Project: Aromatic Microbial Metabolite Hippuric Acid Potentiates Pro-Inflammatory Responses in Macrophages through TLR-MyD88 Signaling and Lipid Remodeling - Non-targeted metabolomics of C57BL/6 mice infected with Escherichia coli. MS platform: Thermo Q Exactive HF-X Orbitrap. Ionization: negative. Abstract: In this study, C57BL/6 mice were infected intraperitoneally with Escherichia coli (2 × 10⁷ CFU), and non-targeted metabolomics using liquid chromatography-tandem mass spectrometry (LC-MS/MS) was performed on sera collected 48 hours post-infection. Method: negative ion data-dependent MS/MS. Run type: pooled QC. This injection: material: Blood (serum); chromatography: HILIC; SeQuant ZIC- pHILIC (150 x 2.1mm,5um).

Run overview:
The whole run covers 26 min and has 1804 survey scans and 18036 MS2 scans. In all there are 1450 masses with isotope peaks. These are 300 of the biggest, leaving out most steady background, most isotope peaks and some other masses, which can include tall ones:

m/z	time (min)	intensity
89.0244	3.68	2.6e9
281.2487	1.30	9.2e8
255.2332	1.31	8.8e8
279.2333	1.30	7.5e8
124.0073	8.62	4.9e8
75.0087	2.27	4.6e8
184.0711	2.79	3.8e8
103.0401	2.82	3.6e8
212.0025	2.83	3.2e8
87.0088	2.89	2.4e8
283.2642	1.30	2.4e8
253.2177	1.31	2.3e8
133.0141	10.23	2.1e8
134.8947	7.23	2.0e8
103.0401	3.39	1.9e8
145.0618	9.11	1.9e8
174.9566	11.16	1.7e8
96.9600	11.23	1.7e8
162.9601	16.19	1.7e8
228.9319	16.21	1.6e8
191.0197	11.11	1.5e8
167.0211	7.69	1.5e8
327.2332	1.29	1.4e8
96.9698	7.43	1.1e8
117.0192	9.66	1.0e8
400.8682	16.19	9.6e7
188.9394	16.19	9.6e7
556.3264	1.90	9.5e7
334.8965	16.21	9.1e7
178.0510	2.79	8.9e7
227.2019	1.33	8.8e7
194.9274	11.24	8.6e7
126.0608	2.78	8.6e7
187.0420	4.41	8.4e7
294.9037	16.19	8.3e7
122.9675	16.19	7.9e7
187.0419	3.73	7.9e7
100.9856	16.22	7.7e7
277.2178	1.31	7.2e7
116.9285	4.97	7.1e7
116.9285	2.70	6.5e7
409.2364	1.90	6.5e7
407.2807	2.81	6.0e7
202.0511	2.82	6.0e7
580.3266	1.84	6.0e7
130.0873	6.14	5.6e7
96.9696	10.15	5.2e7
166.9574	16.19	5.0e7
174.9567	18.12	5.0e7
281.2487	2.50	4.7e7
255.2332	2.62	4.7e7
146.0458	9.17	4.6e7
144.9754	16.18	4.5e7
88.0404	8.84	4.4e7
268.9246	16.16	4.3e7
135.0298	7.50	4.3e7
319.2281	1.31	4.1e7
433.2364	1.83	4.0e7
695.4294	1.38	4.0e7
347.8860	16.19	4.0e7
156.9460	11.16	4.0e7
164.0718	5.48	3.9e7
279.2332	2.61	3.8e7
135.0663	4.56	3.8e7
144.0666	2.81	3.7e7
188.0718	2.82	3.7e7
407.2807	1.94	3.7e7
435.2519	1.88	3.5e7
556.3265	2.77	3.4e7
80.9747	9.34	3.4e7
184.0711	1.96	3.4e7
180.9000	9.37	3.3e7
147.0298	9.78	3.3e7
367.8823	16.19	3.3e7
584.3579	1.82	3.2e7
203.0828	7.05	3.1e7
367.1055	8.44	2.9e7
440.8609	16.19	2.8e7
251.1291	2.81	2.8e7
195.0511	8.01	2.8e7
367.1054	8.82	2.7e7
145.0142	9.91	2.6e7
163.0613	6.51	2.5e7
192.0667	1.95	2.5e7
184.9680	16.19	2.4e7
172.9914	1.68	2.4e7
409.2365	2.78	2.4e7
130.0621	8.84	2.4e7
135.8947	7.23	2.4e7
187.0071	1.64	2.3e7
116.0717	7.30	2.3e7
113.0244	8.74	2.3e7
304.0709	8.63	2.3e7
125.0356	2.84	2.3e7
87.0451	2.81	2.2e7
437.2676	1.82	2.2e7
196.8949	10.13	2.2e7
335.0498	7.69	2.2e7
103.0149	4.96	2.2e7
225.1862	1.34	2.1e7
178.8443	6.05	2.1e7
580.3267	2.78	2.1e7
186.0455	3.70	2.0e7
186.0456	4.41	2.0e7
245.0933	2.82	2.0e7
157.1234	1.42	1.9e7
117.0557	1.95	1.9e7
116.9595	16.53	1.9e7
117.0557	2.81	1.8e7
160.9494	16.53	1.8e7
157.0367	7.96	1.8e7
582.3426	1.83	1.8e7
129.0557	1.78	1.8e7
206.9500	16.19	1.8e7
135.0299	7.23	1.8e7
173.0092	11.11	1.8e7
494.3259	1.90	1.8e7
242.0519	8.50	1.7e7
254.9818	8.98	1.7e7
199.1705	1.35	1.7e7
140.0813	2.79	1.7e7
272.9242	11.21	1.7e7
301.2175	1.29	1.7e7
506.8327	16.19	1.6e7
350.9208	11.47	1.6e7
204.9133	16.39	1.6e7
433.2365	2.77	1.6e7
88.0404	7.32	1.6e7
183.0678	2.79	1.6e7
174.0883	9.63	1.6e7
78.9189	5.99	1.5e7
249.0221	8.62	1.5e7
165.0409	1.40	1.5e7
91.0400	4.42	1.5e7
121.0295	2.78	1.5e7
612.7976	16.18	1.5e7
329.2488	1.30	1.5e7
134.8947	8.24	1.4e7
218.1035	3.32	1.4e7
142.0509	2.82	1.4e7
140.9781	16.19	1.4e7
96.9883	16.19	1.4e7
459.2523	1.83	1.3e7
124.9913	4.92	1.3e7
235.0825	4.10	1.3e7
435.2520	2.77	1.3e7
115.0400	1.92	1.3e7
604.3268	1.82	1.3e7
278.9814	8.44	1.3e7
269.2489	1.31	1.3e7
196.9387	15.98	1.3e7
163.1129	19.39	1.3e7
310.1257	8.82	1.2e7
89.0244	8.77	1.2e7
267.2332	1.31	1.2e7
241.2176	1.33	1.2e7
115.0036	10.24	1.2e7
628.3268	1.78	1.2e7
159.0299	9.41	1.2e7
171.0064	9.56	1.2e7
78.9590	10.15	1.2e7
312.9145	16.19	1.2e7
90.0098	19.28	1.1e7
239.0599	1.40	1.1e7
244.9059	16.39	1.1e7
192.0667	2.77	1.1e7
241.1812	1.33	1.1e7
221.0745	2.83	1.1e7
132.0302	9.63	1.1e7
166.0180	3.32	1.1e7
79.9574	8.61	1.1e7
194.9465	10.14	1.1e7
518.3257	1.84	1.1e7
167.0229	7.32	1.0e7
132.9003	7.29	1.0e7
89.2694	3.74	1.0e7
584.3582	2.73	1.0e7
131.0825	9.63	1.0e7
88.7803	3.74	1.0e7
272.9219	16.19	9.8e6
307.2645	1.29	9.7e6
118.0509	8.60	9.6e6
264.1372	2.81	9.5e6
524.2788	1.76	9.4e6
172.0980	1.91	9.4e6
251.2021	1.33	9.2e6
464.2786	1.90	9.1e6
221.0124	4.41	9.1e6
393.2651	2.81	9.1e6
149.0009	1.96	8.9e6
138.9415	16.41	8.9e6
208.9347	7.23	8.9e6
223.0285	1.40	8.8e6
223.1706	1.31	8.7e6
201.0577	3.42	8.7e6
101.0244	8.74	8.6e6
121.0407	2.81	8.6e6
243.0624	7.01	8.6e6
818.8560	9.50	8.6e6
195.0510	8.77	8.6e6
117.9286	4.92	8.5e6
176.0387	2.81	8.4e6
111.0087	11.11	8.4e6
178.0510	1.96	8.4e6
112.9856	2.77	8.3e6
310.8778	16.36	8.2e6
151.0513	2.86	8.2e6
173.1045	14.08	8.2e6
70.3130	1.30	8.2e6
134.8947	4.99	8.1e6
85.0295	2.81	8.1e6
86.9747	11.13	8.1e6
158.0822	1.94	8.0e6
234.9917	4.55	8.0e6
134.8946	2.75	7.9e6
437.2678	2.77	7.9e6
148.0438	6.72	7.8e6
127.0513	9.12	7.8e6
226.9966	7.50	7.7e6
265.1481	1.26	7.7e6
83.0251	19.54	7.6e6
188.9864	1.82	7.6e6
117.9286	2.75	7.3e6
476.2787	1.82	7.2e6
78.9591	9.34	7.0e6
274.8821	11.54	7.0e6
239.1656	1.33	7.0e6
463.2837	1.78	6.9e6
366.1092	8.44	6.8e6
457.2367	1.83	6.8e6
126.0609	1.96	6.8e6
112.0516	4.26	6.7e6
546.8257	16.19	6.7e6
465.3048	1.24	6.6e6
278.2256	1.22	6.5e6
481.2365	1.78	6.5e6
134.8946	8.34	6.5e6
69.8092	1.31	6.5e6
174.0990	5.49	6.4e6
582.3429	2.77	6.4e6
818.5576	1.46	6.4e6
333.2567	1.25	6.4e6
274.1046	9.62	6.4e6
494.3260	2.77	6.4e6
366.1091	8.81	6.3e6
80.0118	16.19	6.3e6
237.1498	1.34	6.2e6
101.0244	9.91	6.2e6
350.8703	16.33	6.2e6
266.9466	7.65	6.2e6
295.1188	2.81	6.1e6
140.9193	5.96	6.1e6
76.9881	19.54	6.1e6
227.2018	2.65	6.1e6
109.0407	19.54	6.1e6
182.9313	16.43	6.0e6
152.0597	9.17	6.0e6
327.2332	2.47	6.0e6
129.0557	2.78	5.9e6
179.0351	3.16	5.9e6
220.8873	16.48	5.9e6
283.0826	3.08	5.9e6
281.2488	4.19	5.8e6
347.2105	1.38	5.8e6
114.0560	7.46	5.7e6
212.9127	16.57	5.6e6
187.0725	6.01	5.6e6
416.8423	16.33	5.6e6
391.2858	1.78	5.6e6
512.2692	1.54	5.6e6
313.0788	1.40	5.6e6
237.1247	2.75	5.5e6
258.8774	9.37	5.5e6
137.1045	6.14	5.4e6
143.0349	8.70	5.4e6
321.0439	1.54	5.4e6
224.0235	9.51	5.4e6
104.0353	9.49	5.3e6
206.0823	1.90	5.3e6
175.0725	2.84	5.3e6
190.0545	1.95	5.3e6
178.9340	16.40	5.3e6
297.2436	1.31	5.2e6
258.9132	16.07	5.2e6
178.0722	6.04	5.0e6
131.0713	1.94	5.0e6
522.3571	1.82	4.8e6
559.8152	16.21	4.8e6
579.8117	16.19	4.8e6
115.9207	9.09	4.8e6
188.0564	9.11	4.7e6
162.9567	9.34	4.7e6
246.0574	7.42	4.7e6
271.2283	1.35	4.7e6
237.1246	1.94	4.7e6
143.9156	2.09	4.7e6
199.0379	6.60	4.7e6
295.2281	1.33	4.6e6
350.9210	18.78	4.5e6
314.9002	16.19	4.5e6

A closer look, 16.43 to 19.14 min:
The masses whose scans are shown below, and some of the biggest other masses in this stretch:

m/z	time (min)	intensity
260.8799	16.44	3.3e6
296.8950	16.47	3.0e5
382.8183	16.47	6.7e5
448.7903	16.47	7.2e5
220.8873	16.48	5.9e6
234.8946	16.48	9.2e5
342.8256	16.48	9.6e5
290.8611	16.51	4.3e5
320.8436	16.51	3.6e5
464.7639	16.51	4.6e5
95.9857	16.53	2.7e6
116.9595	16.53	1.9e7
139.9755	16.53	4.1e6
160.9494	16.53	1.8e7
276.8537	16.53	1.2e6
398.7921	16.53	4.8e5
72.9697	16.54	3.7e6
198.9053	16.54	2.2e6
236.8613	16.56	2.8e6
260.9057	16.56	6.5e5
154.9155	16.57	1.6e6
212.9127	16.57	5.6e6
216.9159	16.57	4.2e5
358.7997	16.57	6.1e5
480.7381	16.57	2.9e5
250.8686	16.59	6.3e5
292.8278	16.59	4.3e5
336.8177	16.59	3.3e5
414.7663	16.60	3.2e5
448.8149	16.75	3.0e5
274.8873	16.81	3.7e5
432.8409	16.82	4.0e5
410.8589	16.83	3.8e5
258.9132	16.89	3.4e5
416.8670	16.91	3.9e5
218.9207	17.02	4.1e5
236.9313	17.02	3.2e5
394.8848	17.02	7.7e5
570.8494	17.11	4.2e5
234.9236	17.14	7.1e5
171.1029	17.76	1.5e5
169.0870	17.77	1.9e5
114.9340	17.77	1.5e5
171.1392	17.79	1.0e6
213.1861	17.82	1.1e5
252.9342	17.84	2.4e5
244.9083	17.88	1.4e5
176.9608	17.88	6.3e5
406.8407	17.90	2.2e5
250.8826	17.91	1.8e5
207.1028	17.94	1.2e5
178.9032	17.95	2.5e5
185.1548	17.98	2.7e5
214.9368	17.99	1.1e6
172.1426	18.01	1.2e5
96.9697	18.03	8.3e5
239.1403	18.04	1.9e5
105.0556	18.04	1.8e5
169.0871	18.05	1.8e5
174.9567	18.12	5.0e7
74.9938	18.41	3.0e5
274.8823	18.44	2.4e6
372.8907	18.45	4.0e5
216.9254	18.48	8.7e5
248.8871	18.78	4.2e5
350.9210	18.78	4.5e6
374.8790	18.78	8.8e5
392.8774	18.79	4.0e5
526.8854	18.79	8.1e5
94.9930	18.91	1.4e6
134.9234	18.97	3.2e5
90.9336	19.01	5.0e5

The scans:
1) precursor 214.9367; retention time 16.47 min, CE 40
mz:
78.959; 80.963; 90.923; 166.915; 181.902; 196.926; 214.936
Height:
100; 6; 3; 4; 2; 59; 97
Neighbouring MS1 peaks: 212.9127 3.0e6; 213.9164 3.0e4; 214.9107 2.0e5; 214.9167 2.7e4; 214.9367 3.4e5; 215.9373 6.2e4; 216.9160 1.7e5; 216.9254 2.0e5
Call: Likely inorganic or metal-containing ion. Estimated probability 0.80.

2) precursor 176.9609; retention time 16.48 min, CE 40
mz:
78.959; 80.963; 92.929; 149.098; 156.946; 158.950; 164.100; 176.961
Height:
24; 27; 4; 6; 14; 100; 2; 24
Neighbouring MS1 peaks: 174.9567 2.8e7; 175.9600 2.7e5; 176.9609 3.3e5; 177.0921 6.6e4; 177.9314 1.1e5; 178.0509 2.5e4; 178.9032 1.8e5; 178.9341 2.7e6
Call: Likely inorganic or metal-containing ion. Estimated probability 0.80.

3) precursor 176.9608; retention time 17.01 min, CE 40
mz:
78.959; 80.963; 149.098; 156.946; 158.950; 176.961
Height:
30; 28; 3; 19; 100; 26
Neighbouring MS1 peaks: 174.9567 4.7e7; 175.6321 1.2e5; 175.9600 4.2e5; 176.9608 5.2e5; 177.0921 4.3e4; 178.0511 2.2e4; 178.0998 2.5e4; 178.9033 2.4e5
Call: Likely inorganic or metal-containing ion. Estimated probability 0.80.

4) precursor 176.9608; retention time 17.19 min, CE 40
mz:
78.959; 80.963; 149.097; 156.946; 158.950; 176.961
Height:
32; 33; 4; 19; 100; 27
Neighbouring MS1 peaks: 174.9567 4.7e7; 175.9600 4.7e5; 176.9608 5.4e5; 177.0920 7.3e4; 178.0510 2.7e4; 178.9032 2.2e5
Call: Likely inorganic or metal-containing ion. Estimated probability 0.80.

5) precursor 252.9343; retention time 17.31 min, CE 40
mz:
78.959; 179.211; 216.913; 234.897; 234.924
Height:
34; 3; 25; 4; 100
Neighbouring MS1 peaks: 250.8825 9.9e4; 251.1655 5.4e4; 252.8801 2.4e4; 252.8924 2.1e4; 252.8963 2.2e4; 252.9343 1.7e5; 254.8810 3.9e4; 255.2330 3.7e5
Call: Likely inorganic or metal-containing ion. Estimated probability 0.80.

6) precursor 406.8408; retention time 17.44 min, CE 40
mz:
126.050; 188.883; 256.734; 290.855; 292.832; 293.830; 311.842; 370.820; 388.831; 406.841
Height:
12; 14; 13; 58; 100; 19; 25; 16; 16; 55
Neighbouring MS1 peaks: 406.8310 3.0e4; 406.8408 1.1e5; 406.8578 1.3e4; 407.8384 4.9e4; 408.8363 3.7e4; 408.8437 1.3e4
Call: Likely inorganic or metal-containing ion. Estimated probability 0.80.

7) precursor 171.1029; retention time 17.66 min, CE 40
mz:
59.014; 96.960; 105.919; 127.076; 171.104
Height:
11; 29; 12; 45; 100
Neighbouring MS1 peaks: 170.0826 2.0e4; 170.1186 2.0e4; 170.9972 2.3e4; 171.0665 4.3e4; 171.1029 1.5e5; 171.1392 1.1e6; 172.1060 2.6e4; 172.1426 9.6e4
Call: The ion is C9H15O3-. Estimated probability 0.93.

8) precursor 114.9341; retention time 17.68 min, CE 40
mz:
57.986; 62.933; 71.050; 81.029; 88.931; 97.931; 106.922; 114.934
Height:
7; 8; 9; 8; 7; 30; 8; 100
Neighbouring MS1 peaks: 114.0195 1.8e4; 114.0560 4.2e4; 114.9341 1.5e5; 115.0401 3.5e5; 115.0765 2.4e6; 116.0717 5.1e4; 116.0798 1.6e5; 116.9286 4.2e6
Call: Likely inorganic or metal-containing ion. Estimated probability 0.65. The spectrum may be mixed.

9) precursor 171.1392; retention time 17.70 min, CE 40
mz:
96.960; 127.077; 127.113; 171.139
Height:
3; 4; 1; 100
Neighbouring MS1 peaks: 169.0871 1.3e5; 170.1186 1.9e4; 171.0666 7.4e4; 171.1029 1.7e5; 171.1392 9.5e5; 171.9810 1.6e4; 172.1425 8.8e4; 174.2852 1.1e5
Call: Ion C10H19O2-, likely [M-H]- of C10H20O2; structure open. Estimated probability 0.99.

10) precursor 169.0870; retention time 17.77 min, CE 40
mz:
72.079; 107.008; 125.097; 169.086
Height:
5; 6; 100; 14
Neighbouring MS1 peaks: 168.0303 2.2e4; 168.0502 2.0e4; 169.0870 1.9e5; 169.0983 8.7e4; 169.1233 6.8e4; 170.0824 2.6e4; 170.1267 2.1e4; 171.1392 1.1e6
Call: Ion C9H13O3-, likely [M-H]- of C9H14O3; structure open. Estimated probability 0.92.

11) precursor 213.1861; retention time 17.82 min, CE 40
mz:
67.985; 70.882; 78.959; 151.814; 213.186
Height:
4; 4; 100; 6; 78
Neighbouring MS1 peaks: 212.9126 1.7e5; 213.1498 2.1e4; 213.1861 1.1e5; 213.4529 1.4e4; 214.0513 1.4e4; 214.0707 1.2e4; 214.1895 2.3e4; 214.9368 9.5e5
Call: Best ion formula, uncertain: C13H25O2-. Much of the strong signal is not assigned to this ion. The spectrum may be mixed.

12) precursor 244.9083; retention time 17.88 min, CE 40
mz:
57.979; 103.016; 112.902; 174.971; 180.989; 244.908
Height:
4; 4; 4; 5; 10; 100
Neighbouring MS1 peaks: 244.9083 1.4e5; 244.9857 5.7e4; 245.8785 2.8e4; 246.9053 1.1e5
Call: Best ion formula, uncertain: C8Cl3N2O-.

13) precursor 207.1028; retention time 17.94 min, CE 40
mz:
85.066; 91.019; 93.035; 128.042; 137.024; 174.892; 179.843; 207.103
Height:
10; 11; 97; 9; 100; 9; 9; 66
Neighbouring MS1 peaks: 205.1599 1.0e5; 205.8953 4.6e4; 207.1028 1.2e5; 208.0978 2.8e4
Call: Ion C12H15O3-, likely [M-H]- of C12H16O3; structure open. Estimated probability 0.99. Likely class: Benzene and substituted derivatives.
Chance of each structure for C12H16O3 [M-H]-:
- 0.46 Isoamyl salicylate, CC(C)CCOC(=O)c1ccccc1O
- 0.21 Amyl salicylate, CCCCCOC(=O)c1ccccc1O
- 0.04 2-methylbutyl 2-hydroxybenzoate, CCC(C)COC(=O)c1ccccc1O
- 0.29 none of these

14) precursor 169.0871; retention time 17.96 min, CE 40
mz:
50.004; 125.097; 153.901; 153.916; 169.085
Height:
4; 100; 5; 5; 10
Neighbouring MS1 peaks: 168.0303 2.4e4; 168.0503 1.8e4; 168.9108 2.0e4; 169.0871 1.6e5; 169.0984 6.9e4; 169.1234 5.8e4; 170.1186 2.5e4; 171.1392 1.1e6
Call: Ion C9H13O3-, likely [M-H]- of C9H14O3; structure open. Estimated probability 0.92.

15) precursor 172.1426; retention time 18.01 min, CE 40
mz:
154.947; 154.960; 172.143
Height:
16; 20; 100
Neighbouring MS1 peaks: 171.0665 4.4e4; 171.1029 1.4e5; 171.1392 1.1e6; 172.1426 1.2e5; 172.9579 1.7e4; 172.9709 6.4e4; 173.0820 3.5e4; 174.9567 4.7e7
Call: Best ion formula, uncertain: C10H19O2-. What was isolated is the M+1 isotope of that ion.

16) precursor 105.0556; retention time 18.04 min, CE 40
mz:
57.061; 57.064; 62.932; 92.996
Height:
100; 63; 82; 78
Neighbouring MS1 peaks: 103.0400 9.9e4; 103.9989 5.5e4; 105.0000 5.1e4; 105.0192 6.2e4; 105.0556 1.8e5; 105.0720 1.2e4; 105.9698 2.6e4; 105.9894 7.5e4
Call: Best ion formula, uncertain: C4H9O3-. This ion alone may not settle the call. Much of the strong signal is not assigned to this ion.

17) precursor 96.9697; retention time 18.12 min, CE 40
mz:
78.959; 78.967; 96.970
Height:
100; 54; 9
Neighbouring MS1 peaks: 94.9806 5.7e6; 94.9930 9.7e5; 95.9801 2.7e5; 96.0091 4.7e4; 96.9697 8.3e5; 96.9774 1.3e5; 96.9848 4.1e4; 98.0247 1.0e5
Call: Likely inorganic or metal-containing ion. A better scan would help confirm this. Estimated probability 0.78.

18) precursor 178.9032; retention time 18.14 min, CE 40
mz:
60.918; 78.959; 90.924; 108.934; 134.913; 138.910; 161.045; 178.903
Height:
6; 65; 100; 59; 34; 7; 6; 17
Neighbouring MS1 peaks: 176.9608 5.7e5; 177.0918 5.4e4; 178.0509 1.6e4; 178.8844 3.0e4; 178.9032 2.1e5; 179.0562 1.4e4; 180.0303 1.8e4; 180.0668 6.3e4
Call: Likely inorganic or metal-containing ion. Estimated probability 0.80.

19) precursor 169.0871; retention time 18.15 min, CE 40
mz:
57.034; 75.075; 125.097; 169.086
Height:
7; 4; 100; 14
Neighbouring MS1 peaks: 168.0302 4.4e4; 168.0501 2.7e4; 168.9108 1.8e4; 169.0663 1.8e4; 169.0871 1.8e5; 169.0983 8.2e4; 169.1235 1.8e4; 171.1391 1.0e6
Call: Ion C9H13O3-, likely [M-H]- of C9H14O3; structure open. Estimated probability 0.91.

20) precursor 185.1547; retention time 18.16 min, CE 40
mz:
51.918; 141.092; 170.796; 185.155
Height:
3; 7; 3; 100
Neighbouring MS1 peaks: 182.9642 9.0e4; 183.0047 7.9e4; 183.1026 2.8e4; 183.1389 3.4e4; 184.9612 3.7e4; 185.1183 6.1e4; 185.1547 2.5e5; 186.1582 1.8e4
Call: Ion C11H21O2-, likely [M-H]- of C11H22O2; structure open. Estimated probability 0.72.

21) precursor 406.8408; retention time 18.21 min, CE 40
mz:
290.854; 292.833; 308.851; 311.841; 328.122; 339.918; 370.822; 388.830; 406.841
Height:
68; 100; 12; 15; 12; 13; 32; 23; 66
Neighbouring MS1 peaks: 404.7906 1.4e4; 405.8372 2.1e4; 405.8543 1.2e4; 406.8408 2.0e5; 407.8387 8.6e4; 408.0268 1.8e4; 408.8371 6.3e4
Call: Likely inorganic or metal-containing ion. Estimated probability 0.80.

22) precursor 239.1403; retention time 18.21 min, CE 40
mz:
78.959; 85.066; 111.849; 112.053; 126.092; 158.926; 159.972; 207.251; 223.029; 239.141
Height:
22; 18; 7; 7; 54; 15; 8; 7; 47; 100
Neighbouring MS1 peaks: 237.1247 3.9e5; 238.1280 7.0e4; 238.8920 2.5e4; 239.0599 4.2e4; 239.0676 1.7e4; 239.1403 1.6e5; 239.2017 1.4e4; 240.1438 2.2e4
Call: Best ion formula, uncertain: C12H19N2O3-.

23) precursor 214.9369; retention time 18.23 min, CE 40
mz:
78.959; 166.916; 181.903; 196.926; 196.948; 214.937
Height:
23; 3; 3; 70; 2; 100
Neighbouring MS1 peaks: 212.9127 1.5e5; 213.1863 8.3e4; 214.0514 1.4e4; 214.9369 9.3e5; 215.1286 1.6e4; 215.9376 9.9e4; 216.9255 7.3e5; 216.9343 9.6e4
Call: Likely inorganic or metal-containing ion. Estimated probability 0.80.

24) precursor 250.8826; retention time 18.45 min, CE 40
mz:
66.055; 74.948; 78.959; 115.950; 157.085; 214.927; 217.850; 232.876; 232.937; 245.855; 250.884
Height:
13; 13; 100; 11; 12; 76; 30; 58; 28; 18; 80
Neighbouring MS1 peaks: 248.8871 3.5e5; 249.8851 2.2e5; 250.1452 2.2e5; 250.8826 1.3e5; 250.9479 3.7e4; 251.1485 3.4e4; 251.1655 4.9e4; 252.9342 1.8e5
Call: Likely inorganic or metal-containing ion. Estimated probability 0.80.

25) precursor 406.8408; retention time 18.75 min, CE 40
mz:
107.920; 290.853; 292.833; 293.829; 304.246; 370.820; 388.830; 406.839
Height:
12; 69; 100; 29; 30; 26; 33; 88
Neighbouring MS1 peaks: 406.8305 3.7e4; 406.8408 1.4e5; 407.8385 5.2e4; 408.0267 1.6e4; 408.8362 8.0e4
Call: Likely inorganic or metal-containing ion. Estimated probability 0.80.

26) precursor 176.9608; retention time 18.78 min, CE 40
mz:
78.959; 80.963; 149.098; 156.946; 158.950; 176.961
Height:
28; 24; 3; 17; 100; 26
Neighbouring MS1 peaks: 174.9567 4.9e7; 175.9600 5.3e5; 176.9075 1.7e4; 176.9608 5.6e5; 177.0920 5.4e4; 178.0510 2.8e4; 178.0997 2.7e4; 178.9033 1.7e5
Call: Likely inorganic or metal-containing ion. Estimated probability 0.80.

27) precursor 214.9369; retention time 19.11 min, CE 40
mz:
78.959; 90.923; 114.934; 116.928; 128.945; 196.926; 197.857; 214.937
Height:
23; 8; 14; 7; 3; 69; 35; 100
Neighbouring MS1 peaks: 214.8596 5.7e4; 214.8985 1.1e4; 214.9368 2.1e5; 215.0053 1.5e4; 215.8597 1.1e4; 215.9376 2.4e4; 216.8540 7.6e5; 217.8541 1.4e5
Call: Likely inorganic or metal-containing ion. Estimated probability 0.80.

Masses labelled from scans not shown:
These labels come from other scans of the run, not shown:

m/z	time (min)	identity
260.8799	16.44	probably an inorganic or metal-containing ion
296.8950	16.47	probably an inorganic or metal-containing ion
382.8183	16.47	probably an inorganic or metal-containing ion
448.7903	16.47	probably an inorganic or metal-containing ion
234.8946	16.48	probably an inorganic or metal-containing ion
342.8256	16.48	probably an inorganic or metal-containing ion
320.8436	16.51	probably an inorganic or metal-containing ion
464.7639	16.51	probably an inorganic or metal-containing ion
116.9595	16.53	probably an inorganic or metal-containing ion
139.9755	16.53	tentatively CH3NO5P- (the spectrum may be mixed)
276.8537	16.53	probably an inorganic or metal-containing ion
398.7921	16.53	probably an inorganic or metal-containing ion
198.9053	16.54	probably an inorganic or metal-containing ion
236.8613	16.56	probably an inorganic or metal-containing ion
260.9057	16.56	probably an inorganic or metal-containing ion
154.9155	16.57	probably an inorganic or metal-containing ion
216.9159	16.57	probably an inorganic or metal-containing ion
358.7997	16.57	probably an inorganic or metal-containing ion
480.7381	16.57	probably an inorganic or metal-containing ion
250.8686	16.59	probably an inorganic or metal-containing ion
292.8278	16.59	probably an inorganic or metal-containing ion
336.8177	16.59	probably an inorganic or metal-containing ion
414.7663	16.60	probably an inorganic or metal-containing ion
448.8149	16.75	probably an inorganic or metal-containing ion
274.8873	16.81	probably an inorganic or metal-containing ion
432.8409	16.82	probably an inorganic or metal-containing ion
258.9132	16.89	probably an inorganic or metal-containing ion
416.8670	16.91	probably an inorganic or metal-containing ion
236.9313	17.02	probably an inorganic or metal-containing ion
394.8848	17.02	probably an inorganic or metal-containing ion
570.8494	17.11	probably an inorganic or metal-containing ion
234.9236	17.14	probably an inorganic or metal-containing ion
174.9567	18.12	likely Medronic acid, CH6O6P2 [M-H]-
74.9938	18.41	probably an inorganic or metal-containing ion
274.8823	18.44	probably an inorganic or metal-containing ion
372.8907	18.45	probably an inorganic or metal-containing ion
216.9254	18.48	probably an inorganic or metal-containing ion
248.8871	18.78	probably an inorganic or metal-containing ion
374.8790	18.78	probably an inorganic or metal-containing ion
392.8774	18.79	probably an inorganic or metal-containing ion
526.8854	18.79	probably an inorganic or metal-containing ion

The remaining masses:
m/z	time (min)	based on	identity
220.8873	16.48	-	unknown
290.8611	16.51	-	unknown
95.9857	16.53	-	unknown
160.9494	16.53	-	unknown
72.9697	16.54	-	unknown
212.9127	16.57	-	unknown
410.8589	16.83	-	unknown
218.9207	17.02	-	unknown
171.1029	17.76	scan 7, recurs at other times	C9H15O3- (perhaps background, or a peak's tail)
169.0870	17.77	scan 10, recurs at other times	probably C9H14O3 [M-H]- (perhaps background, or a peak's tail)
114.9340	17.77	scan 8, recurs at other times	probably an inorganic or metal-containing ion (perhaps background, or a peak's tail)
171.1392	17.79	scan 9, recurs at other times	probably C10H20O2 [M-H]- (perhaps background, or a peak's tail)
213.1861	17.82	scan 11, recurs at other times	tentatively C13H25O2- (the spectrum may be mixed) (perhaps background, or a peak's tail)
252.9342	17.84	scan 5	probably an inorganic or metal-containing ion
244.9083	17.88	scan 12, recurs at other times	tentatively C8Cl3N2O- (perhaps background, or a peak's tail)
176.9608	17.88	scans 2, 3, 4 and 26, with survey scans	probably an isotope peak of 174.9567
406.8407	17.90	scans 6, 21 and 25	probably an inorganic or metal-containing ion
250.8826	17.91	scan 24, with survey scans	probably an isotope peak of 248.8871
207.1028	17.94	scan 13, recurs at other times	probably C12H16O3 [M-H]- (perhaps background, or a peak's tail)
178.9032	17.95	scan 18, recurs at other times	probably an inorganic or metal-containing ion (perhaps background, or a peak's tail)
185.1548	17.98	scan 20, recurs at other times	probably C11H22O2 [M-H]- (perhaps background, or a peak's tail)
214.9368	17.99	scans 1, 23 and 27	probably an inorganic or metal-containing ion
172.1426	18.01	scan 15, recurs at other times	perhaps an isotope peak of C10H19O2- (perhaps background, or a peak's tail)
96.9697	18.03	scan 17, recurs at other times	probably an inorganic or metal-containing ion (perhaps background, or a peak's tail)
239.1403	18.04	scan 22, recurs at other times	tentatively C12H19N2O3- (perhaps background, or a peak's tail)
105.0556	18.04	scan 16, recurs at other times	tentatively C4H9O3- (the spectrum may be mixed) (perhaps background, or a peak's tail)
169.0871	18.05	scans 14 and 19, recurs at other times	probably C9H14O3 [M-H]- (perhaps background, or a peak's tail)
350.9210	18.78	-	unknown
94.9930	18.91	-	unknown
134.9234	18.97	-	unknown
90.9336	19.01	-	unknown